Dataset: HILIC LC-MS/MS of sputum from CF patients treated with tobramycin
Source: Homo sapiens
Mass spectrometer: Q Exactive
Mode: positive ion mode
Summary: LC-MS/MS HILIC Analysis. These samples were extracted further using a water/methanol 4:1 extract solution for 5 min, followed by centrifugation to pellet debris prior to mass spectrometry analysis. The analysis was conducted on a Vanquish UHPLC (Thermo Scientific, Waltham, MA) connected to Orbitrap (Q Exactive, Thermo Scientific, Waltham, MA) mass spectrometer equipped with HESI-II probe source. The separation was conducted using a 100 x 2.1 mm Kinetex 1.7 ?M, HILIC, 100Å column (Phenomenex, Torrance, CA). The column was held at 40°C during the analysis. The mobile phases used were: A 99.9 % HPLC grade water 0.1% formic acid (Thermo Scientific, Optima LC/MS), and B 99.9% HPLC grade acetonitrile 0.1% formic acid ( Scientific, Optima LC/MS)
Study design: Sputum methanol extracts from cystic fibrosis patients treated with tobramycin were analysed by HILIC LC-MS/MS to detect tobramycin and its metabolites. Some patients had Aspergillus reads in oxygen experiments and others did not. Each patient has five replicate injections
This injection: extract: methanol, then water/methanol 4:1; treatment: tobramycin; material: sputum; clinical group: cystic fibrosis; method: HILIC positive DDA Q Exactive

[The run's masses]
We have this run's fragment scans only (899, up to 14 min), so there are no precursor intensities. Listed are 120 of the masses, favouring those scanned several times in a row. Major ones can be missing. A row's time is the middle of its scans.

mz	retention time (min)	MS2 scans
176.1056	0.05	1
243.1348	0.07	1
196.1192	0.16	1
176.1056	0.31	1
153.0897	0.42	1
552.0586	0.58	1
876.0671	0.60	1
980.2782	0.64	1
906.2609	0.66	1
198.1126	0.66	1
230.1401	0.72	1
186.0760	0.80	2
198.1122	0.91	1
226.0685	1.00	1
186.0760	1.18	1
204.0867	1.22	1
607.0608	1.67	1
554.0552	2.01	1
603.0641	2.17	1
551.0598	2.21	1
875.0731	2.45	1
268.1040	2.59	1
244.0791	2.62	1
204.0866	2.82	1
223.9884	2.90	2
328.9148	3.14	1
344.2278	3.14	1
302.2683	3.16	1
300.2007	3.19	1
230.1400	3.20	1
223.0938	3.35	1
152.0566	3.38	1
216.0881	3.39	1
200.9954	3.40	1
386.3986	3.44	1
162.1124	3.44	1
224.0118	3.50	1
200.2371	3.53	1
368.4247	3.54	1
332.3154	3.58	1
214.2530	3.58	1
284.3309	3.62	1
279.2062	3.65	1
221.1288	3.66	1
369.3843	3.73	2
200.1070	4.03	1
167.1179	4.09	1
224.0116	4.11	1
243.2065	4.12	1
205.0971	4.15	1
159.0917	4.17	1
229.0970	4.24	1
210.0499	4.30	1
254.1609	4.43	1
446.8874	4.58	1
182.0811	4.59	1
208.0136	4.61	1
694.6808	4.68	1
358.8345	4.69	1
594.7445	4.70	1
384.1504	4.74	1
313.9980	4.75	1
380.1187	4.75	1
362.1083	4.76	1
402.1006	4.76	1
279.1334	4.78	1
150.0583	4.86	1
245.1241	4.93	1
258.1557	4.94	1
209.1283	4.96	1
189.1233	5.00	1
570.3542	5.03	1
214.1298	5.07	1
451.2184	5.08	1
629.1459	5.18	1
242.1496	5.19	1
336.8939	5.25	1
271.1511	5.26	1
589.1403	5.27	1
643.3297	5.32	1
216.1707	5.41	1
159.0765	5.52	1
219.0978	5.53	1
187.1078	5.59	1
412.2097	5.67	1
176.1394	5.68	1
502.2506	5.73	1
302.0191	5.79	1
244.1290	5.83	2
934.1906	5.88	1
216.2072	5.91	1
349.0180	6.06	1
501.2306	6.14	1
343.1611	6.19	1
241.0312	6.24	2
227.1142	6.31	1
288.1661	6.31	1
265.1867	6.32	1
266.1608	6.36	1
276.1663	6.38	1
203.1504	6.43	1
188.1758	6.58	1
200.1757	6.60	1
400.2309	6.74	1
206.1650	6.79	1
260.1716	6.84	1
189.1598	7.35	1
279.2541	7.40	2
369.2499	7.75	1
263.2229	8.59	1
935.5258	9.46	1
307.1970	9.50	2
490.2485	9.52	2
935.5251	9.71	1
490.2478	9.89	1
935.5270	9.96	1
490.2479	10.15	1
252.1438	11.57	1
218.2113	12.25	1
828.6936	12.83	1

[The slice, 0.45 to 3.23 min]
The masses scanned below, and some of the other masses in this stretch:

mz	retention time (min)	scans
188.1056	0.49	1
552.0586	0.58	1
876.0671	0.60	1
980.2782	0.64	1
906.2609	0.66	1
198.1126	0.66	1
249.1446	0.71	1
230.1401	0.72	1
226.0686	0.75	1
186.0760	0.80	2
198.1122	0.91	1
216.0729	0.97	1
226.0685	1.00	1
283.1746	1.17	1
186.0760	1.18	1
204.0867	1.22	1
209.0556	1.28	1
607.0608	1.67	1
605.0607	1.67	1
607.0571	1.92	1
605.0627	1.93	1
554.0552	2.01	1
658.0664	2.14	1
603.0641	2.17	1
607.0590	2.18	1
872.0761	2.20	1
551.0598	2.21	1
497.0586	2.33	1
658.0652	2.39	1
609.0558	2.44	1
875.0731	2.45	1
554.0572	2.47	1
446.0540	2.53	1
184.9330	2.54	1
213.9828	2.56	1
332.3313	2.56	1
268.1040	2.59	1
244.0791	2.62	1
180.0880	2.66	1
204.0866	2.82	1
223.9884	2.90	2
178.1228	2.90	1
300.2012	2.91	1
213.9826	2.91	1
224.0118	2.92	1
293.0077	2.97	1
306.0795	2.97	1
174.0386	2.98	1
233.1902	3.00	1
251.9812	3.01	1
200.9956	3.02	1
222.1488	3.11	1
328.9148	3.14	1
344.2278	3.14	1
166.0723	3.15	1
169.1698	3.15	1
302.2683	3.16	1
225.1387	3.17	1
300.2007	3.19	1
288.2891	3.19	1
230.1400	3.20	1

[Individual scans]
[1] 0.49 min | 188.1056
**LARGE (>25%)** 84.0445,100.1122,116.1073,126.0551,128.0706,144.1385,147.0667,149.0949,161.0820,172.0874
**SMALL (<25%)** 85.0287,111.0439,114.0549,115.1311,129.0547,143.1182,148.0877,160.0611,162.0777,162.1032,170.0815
Fragments with one fitting formula: 161.0820 C8H9N4+, 147.0667 C7H7N4+, 129.0547 C6H9O3+, 100.1122 C6H14N+, 84.0445 C4H6NO+.

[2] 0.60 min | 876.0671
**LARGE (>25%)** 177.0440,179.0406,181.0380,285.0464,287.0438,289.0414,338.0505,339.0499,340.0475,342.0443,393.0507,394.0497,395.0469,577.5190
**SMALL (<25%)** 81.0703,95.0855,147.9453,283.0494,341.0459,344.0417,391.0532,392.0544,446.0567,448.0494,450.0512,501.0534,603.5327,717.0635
Fragments with one fitting formula: 95.0855 C7H11+, 81.0703 C6H9+.

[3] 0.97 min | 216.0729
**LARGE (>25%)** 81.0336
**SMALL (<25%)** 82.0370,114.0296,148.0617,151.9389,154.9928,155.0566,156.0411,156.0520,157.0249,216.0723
Mass differences fit C2H4O2 to 156.0520. Candidate ion formulas, none certain: C6H10N5O4+ 0.90. The first would be C6H9N5O4 as [M+H]+. Assuming C6H10N5O4+: fragments: 157.0249 C5H5N2O4+, 156.0411 C5H6N3O3+, 155.0566 C5H7N4O2+, 114.0296 C3H4N3O2+.

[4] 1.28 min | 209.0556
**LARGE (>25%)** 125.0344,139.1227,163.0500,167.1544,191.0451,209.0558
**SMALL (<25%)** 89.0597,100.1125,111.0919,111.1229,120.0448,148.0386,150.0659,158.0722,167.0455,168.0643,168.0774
C9H9N2O4+; most likely C9H8N2O4 as [M+H]+. No structure assigned.

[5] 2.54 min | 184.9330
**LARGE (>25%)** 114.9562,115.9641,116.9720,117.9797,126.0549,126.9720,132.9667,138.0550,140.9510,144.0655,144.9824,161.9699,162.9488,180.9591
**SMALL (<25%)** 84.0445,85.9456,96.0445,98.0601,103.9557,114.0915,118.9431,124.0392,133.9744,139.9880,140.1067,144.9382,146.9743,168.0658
Reads as inorganic or metal-containing ion.

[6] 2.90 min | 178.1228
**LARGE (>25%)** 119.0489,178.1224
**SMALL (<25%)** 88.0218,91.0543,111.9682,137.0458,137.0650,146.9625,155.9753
The ion is C11H16NO+. This scan alone may not settle the call.
Peaks: 91.0543: C7H7+ (C4H9NO lost); 119.0489: C8H7O+ (C3H9N lost); 178.1224: precursor

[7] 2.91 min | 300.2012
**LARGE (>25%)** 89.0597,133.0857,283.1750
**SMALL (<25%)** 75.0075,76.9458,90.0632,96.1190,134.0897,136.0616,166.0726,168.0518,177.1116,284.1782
[M+NH4]+ of C12H26O7, probably Hexaethylene glycol, OCCOCCOCCOCCOCCOCCO.
Chance of each structure for C12H26O7 [M+NH4]+: 71% Hexaethylene glycol, OCCOCCOCCOCCOCCOCCO; 29% none of these
Peaks: 89.0597: C4H9O2+; 133.0857: C6H13O3+; 283.1750: C12H27O7+ (NH3 lost)

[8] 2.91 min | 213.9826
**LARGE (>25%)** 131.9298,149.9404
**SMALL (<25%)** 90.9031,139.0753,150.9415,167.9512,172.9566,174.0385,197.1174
Reads as inorganic or metal-containing ion.

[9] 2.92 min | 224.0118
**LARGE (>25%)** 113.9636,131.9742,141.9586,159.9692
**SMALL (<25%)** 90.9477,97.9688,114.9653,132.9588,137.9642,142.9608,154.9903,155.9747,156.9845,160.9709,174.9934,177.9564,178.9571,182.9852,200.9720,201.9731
Reads as inorganic or metal-containing ion.

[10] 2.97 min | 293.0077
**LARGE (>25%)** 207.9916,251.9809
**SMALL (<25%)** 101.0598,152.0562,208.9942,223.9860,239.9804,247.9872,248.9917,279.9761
Candidate ion formulas, none certain: C8H9N2O8S+ 0.21.

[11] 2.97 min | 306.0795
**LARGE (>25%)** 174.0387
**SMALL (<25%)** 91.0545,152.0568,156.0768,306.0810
Ion formula probably C10H13N5NaO5+.
Chance of each structure for C10H13N5O5 [M+Na]+: 12% Guanosine, Nc1nc2c(ncn2C2OC(CO)C(O)C2O)c(=O)[nH]1; 88% none of these
Peaks: 91.0545: C7H7+; 152.0568: C5H6N5O+; 156.0768: C6H10N3O2+; 174.0387: C5H5N5NaO+; 306.0810: precursor

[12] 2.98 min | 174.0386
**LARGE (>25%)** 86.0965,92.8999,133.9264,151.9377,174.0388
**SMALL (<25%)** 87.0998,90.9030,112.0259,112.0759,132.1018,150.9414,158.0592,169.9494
Reads as inorganic or metal-containing ion. This scan alone may not settle the call.

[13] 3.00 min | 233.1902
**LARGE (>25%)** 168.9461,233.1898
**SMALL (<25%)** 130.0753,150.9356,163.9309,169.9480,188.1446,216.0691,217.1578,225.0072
Ion formula probably C16H25O+. This scan alone may not settle the call.

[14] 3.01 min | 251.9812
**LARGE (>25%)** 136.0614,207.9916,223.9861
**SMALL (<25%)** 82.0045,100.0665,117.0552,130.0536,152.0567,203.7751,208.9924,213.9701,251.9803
Mass differences fit CO to 223.9861, CO2 to 207.9916.

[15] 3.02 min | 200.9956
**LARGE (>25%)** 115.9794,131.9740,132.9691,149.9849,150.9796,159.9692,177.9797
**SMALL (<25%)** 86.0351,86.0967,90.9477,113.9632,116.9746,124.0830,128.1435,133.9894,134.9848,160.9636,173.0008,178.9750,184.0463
Reads as inorganic or metal-containing ion.

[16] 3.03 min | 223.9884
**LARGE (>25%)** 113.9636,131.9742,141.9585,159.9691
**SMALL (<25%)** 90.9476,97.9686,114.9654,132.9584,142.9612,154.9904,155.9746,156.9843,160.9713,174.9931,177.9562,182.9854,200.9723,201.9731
Reads as inorganic or metal-containing ion.

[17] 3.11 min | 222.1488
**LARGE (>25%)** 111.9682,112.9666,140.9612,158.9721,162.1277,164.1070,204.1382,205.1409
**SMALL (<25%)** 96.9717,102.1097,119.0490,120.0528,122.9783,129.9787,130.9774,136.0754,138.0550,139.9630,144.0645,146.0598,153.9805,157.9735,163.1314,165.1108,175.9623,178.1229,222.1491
The ion is C13H20NO2+.

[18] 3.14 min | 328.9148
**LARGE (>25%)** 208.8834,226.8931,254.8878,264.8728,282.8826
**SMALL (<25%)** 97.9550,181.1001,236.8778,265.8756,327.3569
Reads as inorganic or metal-containing ion.

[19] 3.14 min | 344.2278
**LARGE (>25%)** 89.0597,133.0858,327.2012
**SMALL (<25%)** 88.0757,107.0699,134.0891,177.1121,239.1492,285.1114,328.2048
[M+NH4]+ of C14H30O8; best candidate, uncertain: heptaethylene glycol, OCCOCCOCCOCCOCCOCCOCCO.
Chance of each structure for C14H30O8 [M+NH4]+: 67% heptaethylene glycol, OCCOCCOCCOCCOCCOCCOCCO; 33% none of these
Peaks: 89.0597: C4H9O2+; 133.0858: C6H13O3+; 177.1121: C8H17O4+; 327.2012: C14H31O8+ (NH3 lost)

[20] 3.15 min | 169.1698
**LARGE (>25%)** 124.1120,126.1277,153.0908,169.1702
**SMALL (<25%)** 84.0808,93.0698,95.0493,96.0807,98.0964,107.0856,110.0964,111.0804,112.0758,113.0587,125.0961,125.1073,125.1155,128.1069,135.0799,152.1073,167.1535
C10H21N2+; most likely C10H20N2 as [M+H]+. No structure assigned.
Peaks: 96.0807: C6H10N+ (C4H11N lost); 98.0964: C6H12N+ (C4H9N lost); 110.0964: C7H12N+ (C3H9N lost); 124.1120: C8H14N+ (C2H7N lost); 125.1073: C7H13N2+ (C3H8 lost); 126.1277: C8H16N+ (C2H5N lost); 169.1702: precursor

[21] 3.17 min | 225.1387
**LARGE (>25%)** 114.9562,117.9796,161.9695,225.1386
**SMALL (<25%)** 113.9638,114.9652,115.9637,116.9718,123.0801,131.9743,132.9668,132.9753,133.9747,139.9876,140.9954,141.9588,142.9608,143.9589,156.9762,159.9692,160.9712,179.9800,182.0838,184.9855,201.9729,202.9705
Reads as inorganic or metal-containing ion.

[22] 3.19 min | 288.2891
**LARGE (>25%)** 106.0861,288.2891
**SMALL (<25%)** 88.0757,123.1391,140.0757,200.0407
The ion is C17H38NO2+.
Peaks: 88.0757: C4H10NO+; 106.0861: C4H12NO2+; 288.2891: precursor

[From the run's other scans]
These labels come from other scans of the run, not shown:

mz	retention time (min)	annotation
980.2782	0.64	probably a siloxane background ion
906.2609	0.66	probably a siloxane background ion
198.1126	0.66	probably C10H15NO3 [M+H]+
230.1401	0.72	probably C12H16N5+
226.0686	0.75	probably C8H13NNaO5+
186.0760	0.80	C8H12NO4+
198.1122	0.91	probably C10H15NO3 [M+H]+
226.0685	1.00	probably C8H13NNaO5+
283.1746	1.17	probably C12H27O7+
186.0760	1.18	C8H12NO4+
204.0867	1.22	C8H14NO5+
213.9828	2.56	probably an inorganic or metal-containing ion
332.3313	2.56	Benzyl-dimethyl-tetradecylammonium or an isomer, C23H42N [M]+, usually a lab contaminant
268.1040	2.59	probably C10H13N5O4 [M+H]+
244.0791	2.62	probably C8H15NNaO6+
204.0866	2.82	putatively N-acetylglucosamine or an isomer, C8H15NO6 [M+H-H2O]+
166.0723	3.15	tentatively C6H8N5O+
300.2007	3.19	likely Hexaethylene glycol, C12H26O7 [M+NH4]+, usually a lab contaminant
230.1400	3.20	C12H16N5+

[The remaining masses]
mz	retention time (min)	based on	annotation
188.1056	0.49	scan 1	unlabelled
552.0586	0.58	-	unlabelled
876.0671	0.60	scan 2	unlabelled
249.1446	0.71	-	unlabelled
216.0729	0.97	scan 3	unlabelled
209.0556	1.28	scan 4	probably C9H8N2O4 [M+H]+
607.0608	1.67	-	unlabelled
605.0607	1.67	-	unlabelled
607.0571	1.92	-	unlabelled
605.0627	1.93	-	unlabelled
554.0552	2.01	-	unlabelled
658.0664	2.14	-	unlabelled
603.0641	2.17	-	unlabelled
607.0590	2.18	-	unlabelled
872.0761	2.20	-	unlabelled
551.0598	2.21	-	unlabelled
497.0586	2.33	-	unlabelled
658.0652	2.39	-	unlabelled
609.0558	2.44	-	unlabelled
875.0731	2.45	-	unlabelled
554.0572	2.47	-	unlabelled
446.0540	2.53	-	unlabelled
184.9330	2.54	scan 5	probably an inorganic or metal-containing ion
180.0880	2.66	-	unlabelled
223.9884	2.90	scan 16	probably an inorganic or metal-containing ion
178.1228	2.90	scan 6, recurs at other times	probably C11H16NO+ (perhaps background, or a peak's tail)
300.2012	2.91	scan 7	likely Hexaethylene glycol, C12H26O7 [M+NH4]+, usually a lab contaminant
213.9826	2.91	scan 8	probably an inorganic or metal-containing ion
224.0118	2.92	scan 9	probably an inorganic or metal-containing ion
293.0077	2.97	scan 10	unlabelled
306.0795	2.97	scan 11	tentatively C10H13N5NaO5+
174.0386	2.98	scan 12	probably an inorganic or metal-containing ion
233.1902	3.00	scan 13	tentatively C16H25O+
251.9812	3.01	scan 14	unlabelled
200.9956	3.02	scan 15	probably an inorganic or metal-containing ion
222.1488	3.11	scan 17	probably C13H20NO2+
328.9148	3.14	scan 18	probably an inorganic or metal-containing ion
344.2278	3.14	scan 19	tentatively heptaethylene glycol, C14H30O8 [M+NH4]+, usually a lab contaminant
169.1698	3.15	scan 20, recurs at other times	probably C10H20N2 [M+H]+ (perhaps background, or a peak's tail)
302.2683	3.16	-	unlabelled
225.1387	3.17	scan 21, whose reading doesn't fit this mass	unlabelled
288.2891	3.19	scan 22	C17H38NO2+